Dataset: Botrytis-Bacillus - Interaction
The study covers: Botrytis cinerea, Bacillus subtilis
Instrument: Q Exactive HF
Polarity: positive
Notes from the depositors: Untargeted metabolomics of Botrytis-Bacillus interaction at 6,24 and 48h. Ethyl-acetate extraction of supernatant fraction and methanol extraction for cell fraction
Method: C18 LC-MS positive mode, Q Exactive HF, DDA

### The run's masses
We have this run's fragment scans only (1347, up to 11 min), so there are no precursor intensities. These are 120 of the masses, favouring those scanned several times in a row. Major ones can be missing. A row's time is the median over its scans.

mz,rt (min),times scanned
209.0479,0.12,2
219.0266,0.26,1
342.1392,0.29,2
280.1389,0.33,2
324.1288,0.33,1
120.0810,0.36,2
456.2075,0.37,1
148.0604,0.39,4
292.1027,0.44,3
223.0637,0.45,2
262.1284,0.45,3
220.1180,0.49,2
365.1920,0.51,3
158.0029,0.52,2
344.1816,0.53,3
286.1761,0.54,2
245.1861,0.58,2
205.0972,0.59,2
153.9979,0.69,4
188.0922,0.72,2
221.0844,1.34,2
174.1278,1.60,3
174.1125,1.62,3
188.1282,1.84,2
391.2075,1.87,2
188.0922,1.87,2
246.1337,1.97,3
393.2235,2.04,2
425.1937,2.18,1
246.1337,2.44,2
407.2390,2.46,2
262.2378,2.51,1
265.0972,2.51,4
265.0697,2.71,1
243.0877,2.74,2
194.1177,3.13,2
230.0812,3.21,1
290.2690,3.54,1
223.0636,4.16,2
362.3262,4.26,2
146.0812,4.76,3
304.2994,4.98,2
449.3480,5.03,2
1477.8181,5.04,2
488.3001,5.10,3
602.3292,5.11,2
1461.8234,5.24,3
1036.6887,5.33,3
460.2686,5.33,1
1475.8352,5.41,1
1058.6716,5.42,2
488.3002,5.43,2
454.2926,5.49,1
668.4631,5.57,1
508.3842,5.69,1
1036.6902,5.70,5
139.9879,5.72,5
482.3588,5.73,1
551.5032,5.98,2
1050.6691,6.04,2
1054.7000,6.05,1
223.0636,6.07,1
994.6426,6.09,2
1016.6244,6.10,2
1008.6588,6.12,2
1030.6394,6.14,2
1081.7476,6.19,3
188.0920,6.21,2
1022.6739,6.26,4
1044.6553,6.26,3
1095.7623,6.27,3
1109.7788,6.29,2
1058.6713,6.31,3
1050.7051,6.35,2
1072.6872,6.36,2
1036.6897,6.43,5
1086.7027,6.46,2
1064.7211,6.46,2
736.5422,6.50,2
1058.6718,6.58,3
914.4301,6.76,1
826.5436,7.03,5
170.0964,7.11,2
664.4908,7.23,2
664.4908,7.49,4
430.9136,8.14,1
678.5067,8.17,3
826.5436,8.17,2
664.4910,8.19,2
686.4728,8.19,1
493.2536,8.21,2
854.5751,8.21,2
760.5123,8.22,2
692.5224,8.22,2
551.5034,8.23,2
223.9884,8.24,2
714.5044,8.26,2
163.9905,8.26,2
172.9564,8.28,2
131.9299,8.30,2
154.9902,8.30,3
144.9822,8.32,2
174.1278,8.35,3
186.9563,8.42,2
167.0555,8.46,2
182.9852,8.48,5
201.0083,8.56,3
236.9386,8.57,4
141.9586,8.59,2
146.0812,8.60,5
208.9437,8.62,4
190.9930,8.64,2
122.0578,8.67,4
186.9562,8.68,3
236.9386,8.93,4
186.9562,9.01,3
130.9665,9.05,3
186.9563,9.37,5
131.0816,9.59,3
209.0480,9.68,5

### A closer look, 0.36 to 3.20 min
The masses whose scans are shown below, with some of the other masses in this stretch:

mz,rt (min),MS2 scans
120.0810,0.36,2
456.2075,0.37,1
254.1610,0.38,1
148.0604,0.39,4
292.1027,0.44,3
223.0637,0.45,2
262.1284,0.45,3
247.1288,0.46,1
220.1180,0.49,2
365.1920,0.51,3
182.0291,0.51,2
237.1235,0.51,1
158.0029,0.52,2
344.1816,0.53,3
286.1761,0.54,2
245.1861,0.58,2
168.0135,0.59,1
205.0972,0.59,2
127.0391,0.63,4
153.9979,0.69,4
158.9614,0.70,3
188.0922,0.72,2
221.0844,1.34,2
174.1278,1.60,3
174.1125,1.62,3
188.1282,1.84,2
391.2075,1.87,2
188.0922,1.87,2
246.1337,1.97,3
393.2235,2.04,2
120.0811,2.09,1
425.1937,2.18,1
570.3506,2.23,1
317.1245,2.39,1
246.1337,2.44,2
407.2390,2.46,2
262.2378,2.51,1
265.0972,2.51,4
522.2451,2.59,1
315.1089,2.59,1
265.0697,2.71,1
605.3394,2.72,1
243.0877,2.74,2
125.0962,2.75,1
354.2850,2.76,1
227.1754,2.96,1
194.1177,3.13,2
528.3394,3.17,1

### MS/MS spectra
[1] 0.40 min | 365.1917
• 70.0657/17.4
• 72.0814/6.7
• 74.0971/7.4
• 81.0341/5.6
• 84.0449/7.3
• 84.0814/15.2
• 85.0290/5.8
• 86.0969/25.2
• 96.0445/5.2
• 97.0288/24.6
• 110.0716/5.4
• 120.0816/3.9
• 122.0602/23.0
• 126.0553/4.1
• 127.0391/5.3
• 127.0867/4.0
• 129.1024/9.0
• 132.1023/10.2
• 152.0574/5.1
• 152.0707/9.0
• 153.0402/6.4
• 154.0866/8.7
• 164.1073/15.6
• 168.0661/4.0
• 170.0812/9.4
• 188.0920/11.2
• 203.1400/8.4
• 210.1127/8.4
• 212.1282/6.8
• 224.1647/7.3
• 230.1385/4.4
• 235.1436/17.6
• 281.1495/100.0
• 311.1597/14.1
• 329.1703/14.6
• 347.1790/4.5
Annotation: Ion C15H29N2O8+, likely [M+H]+ of C15H28N2O8; structure open. Estimated probability 0.95. Likely class: Carboxylic acids and derivatives.
Fragment ions:
- 329.1703 = C15H25N2O6+ loss of 2 H2O
- 281.1495 = C14H21N2O4+
- 230.1385 = C11H20NO4+
- 224.1647 = C13H22NO2+
- 212.1282 = C11H18NO3+
- 203.1400 = C9H19N2O3+
- 188.0920 = C8H14NO4+
- 170.0812 = C8H12NO3+
- 168.0661 = C8H10NO3+
- 164.1073 = C10H14NO+
- 154.0866 = C8H12NO2+
- 153.0402 = C4H9O6+
- 152.0707 = C8H10NO2+
- 132.1023 = C6H14NO2+
- 129.1024 = C6H13N2O+
- 127.0391 = C6H7O3+
- 126.0553 = C6H8NO2+
- 122.0602 = C7H8NO+
- 97.0288 = C5H5O2+
- 96.0445 = C5H6NO+
- 86.0969 = C5H12N+
- 85.0290 = C4H5O2+
- 84.0814 = C5H10N+
- 84.0449 = C4H6NO+
- 81.0341 = C5H5O+
- 74.0971 = C4H12N+
- 72.0814 = C4H10N+
- 70.0657 = C4H8N+

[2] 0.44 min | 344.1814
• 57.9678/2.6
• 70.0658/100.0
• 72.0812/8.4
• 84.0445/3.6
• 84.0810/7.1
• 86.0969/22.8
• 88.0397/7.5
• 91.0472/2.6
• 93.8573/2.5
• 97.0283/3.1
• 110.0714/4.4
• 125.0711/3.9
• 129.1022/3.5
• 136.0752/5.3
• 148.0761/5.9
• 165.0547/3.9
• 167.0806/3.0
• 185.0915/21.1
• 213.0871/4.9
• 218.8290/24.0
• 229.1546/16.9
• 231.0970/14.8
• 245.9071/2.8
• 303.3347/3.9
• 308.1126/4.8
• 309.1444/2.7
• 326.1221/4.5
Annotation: Tentatively Asp-Pro-Ile, CCC(C)C(NC(=O)C1CCCN1C(=O)C(N)CC(=O)O)C(=O)O or a related isomer (C15H25N3O6, [M+H]+). Estimated probability 0.52.
Fragment ions:
- 229.1546 = C11H21N2O3+
- 213.0871 = C9H13N2O4+
- 185.0915 = C8H13N2O3+
- 148.0761 = C9H10NO+
- 136.0752 = C8H10NO+
- 110.0714 = C5H8N3+
- 88.0397 = C3H6NO2+
- 86.0969 = C5H12N+
- 84.0810 = C5H10N+
- 72.0812 = C4H10N+
- 70.0658 = C4H8N+
Structure candidates for C15H25N3O6 [M+H]+, most likely first:
- 0.24 Asp-Pro-Ile, CCC(C)C(NC(=O)C1CCCN1C(=O)C(N)CC(=O)O)C(=O)O
- 0.16 Asp-Pro-Leu, CC(C)CC(NC(=O)C1CCCN1C(=O)C(N)CC(=O)O)C(=O)O
- 0.60 not listed

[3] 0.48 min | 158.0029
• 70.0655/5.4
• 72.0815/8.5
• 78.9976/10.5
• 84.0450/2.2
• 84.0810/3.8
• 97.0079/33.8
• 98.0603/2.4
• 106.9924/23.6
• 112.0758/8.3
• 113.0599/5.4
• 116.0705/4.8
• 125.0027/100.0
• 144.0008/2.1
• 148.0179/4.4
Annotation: Formula: undetermined. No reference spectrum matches.

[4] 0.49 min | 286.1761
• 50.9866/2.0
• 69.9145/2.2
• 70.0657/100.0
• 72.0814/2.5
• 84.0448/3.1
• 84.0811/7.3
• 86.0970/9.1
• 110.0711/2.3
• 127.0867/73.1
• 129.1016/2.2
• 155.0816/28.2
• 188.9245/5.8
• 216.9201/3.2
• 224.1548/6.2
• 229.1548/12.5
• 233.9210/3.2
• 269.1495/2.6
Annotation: Level 3: related to the [M+H]+ ion of diprotin A, CCC(C)C(N)C(=O)N1CCCC1C(=O)NC(C(=O)O)C(C)CC, with -C4H8 (-56.0626 Da). That gives C13H23N3O4 ([M+H]+). The link is tentative.
Fragment ions:
- 229.1548 = C11H21N2O3+ loss of C2H3NO
- 155.0816 = C7H11N2O2+
- 129.1016 = C6H13N2O+
- 127.0867 = C6H11N2O+
- 86.0970 = C5H12N+
- 84.0811 = C5H10N+
- 84.0448 = C4H6NO+
- 72.0814 = C4H10N+
- 70.0657 = C4H8N+

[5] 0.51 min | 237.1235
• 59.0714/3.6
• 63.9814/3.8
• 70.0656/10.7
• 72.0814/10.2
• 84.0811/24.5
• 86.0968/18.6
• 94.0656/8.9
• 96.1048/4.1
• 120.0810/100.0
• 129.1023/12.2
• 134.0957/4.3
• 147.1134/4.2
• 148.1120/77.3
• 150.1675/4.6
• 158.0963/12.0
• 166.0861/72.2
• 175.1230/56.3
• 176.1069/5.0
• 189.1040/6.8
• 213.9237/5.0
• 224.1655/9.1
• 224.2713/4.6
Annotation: Ion C12H17N2O3+, likely [M+H]+ of C12H16N2O3; structure open. Estimated probability 0.86. Likely class: Carboxylic acids and derivatives.
Fragment ions:
- 176.1069 = C11H14NO+ loss of CH3NO2
- 175.1230 = C11H15N2+ loss of CH2O3
- 166.0861 = C9H12NO2+ loss of C3H5NO
- 158.0963 = C11H12N+ loss of CH5NO3
- 148.1120 = C10H14N+ loss of C2H3NO3
- 129.1023 = C6H13N2O+
- 120.0810 = C8H10N+
- 94.0656 = C6H8N+
- 86.0968 = C5H12N+
- 84.0811 = C5H10N+
- 72.0814 = C4H10N+
- 70.0656 = C4H8N+
Structure candidates for C12H16N2O3 [M+H]+, most likely first:
- 0.18 Ala-phe, CC(N)C(=O)NC(Cc1ccccc1)C(=O)O
- 0.82 not listed

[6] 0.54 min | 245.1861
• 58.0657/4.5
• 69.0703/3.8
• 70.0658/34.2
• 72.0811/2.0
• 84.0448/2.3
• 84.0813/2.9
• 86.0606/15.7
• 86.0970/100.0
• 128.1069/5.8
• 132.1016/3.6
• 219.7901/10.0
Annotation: Tentatively H-Leu-Ile-OH, CCC(C)C(NC(=O)C(N)CC(C)C)C(=O)O or a related isomer (C12H24N2O3, [M+H]+). Estimated probability 0.55. Likely class: Carboxylic acids and derivatives.
Fragment ions:
- 128.1069 = C7H14NO+
- 86.0970 = C5H12N+
- 86.0606 = C4H8NO+
- 70.0658 = C4H8N+
- 58.0657 = C3H8N+

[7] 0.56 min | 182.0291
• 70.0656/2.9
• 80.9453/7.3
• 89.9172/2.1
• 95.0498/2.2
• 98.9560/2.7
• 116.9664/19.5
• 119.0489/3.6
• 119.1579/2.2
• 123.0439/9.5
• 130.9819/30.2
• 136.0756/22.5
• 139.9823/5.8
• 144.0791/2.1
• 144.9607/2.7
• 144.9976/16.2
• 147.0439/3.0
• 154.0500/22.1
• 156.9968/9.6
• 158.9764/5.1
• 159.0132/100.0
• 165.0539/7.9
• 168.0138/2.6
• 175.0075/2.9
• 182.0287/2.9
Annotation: Likely inorganic or metal-containing ion. This scan alone may not settle the call. Estimated probability 0.78.

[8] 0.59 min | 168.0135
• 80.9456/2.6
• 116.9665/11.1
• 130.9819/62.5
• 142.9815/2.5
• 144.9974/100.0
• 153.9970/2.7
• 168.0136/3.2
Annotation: Likely inorganic or metal-containing ion. This scan alone may not settle the call. Estimated probability 0.78.

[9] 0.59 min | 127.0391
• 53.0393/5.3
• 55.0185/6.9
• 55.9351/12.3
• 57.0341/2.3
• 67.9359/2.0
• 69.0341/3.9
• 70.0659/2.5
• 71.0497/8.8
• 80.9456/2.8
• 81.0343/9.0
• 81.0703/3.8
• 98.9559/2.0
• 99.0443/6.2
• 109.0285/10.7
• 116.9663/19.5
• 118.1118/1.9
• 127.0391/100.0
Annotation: Losses from the precursor: H2O to 109.0285, CO to 99.0443, CH2O2 to 81.0343, C2H2O3 to 53.0393. Small ions: 109.0285 C6H5O2+, 99.0443 C5H7O2+, 71.0497 C4H7O+, 69.0341 C4H5O+, 57.0341 C3H5O+, 55.0185 C3H3O+. Formula: undetermined. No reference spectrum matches.

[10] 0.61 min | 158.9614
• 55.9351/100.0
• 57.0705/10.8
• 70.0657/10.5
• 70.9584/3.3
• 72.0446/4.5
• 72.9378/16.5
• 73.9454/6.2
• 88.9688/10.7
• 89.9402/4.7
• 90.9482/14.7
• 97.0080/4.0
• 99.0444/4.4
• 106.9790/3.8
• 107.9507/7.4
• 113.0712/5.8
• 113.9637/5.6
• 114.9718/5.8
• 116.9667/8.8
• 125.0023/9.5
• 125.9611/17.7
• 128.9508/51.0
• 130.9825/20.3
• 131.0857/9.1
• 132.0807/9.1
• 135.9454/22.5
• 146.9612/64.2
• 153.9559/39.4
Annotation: Likely salt cluster ion. Estimated probability 0.80.

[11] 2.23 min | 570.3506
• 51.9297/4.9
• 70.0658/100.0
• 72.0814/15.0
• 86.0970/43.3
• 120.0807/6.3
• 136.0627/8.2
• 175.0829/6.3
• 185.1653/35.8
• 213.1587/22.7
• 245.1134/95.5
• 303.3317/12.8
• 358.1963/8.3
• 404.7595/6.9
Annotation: Ion C27H48N5O8+, likely [M+H]+ of C27H47N5O8; structure open. Estimated probability 0.95. Likely class: Polypeptides.
Fragment ions:
- 245.1134 = C10H17N2O5+
- 185.1653 = C10H21N2O+
- 175.0829 = C5H11N4O3+
- 136.0627 = C5H6N5+
- 120.0807 = C8H10N+
- 86.0970 = C5H12N+
- 72.0814 = C4H10N+
- 70.0658 = C4H8N+

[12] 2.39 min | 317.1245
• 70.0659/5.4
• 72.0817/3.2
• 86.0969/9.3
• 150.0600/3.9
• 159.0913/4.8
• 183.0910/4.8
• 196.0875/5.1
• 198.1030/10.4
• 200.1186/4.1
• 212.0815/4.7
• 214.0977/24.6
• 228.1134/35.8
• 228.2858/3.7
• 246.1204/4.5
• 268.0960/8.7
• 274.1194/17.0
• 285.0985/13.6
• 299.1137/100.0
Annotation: Ion C15H17N4O4+, likely [M+H]+ of C15H16N4O4; structure open. Estimated probability 0.95. Likely class: Pteridines and derivatives.
Fragment ions:
- 299.1137 = C15H15N4O3+ loss of H2O
- 285.0985 = C14H13N4O3+ loss of CH4O
- 274.1194 = C14H16N3O3+ loss of HNCO
- 228.1134 = C13H14N3O+ loss of C2H3NO3
- 214.0977 = C12H12N3O+
- 212.0815 = C12H10N3O+
- 200.1186 = C12H14N3+
- 198.1030 = C12H12N3+
- 196.0875 = C12H10N3+
- 159.0913 = C10H11N2+
- 86.0969 = C5H12N+
- 70.0659 = C4H8N+

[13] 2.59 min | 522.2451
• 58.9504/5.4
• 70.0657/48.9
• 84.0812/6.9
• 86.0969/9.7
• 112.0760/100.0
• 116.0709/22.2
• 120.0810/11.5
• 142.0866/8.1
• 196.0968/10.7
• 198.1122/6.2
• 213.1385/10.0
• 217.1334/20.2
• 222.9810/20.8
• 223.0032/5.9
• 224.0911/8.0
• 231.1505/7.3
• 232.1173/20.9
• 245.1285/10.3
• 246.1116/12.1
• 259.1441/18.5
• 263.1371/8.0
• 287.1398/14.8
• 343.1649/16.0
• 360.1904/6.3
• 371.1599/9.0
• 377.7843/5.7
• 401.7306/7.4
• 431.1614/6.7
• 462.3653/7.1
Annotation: Ion C25H36N3O9+, likely [M+H]+ of C25H35N3O9; structure open. Estimated probability 0.85.
Fragment ions:
- 371.1599 = C20H23N2O5+
- 343.1649 = C19H23N2O4+
- 287.1398 = C16H19N2O3+
- 259.1441 = C15H19N2O2+
- 245.1285 = C14H17N2O2+
- 231.1505 = C14H19N2O+
- 217.1334 = C13H17N2O+
- 213.1385 = C14H17N2+
- 198.1122 = C10H16NO3+
- 196.0968 = C10H14NO3+
- 142.0866 = C7H12NO2+
- 120.0810 = C8H10N+
- 116.0709 = C5H10NO2+
- 112.0760 = C6H10NO+
- 86.0969 = C5H12N+
- 84.0812 = C5H10N+
- 70.0657 = C4H8N+
Structure candidates for C25H35N3O9 [M+H]+, most likely first:
- 0.22 O=C(CN1CCCC1C(=O)NC(Cc1ccccc1)C(=O)N1CCCC1C(=O)O)C(O)C(O)C(O)CO (in silico)
- 0.78 not listed

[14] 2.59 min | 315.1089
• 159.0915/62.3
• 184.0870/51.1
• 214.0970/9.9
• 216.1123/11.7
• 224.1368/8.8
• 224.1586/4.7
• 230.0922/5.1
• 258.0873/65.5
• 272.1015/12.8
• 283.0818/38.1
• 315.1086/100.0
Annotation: Ion C15H15N4O4+, likely [M+H]+ of C15H14N4O4; structure open. Estimated probability 0.97. Likely class: Pteridines and derivatives.
Fragment ions:
- 315.1086 = C15H15N4O4+ precursor
- 258.0873 = C13H12N3O3+ loss of C2H3NO
- 230.0922 = C12H12N3O2+ loss of C3H3NO2
- 184.0870 = C11H10N3+
- 159.0915 = C10H11N2+

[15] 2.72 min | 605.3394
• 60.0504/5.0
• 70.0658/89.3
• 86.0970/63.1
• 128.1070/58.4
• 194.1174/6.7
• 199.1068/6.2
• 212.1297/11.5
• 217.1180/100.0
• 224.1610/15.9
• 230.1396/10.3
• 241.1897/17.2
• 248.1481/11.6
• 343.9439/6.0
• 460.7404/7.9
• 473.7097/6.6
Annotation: Small ions: 128.1070 C7H14NO+, 86.0970 C5H12N+, 70.0658 C4H8N+. Formula: undetermined. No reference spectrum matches.

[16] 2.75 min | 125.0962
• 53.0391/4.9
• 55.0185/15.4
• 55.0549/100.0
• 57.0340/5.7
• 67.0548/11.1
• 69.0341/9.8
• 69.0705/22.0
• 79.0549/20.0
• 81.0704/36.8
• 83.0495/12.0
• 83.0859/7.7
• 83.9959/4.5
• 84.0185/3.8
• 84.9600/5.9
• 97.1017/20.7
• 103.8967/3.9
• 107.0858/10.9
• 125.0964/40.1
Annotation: Composition C8H13O+; not identified further. Estimated probability 1.00.
Fragment ions:
- 125.0964 = C8H13O+ precursor
- 107.0858 = C8H11+ loss of H2O
- 97.1017 = C7H13+ loss of CO
- 83.0859 = C6H11+ loss of C2H2O
- 83.0495 = C5H7O+ loss of C3H6
- 81.0704 = C6H9+ loss of C2H4O
- 79.0549 = C6H7+ loss of C2H6O
- 69.0705 = C5H9+ loss of C3H4O
- 69.0341 = C4H5O+ loss of C4H8
- 67.0548 = C5H7+ loss of C3H6O
- 57.0340 = C3H5O+ loss of C5H8
- 55.0549 = C4H7+ loss of C4H6O
- 55.0185 = C3H3O+ loss of C5H10
- 53.0391 = C4H5+ loss of C4H8O

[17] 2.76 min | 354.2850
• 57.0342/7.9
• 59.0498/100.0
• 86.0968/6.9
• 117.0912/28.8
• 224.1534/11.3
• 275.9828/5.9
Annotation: Ion C17H40NO6+, likely [M+NH4]+ of C17H36O6; structure open. Estimated probability 0.94. Likely class: Organooxygen compounds.
Fragment ions:
- 117.0912 = C6H13O2+
- 59.0498 = C3H7O+
- 57.0342 = C3H5O+
Structure candidates for C17H36O6 [M+NH4]+, most likely first:
- 0.46 CCOCC(C)OCC(C)OCC(C)OCC(C)OCC(C)O
- 0.29 CCOC(C)COC(C)COC(C)COC(C)COC(C)CO
- 0.25 not listed

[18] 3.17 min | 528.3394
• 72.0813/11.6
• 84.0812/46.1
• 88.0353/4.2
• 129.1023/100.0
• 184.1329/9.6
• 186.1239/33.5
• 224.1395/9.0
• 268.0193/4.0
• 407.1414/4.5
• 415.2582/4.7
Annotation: Small ions: 129.1023 C6H13N2O+, 84.0812 C5H10N+, 72.0813 C4H10N+. Formula: undetermined. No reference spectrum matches.

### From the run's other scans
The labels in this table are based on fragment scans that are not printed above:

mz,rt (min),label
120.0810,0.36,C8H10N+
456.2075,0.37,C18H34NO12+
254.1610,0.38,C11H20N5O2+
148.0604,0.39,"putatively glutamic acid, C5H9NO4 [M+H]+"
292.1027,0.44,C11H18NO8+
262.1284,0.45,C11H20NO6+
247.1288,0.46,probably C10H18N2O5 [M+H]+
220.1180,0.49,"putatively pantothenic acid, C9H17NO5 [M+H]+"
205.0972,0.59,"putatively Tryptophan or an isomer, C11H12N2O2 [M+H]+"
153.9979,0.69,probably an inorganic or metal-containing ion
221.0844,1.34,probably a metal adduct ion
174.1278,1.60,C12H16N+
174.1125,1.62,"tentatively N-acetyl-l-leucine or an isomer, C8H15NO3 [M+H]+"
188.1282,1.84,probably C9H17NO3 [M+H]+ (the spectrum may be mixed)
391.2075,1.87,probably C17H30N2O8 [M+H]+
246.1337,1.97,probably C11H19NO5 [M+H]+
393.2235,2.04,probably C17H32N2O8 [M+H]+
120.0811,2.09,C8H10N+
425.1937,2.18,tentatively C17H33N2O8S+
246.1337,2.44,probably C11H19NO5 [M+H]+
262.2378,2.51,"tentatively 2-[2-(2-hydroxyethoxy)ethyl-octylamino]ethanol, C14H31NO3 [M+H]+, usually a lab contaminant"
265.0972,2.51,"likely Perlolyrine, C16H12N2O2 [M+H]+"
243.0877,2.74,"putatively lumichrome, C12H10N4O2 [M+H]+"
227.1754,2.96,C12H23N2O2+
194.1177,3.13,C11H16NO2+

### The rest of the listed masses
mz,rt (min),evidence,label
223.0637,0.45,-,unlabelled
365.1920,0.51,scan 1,probably C15H28N2O8 [M+H]+
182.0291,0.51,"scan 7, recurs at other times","probably an inorganic or metal-containing ion (perhaps background, or a peak's tail)"
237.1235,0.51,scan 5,probably C12H16N2O3 [M+H]+
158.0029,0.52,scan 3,unlabelled
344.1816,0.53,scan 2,"tentatively Asp-Pro-Ile or an isomer, C15H25N3O6 [M+H]+"
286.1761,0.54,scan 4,probably C13H23N3O4 [M+H]+
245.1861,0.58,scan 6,"tentatively H-Leu-Ile-OH or an isomer, C12H24N2O3 [M+H]+"
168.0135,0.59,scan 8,probably an inorganic or metal-containing ion
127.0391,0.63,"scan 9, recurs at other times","unlabelled (perhaps background, or a peak's tail)"
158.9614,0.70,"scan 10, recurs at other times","probably a salt cluster ion (perhaps background, or a peak's tail)"
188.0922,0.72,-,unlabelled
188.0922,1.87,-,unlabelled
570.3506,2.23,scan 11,probably C27H47N5O8 [M+H]+
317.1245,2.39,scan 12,probably C15H16N4O4 [M+H]+
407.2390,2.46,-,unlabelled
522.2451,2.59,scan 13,probably C25H35N3O9 [M+H]+
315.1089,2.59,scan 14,probably C15H14N4O4 [M+H]+
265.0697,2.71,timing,probably [M+Na]+ of the molecule that gives 243.0877 (putatively lumichrome)
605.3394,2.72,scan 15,unlabelled
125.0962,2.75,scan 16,C8H13O+
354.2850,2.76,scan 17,probably C17H36O6 [M+NH4]+
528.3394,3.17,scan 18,unlabelled

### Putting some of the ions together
- At 2.74 min, 2 masses probably come from one molecule, putatively lumichrome (C12H10N4O2): 243.0877 [M+H]+ and 265.0697 [M+Na]+.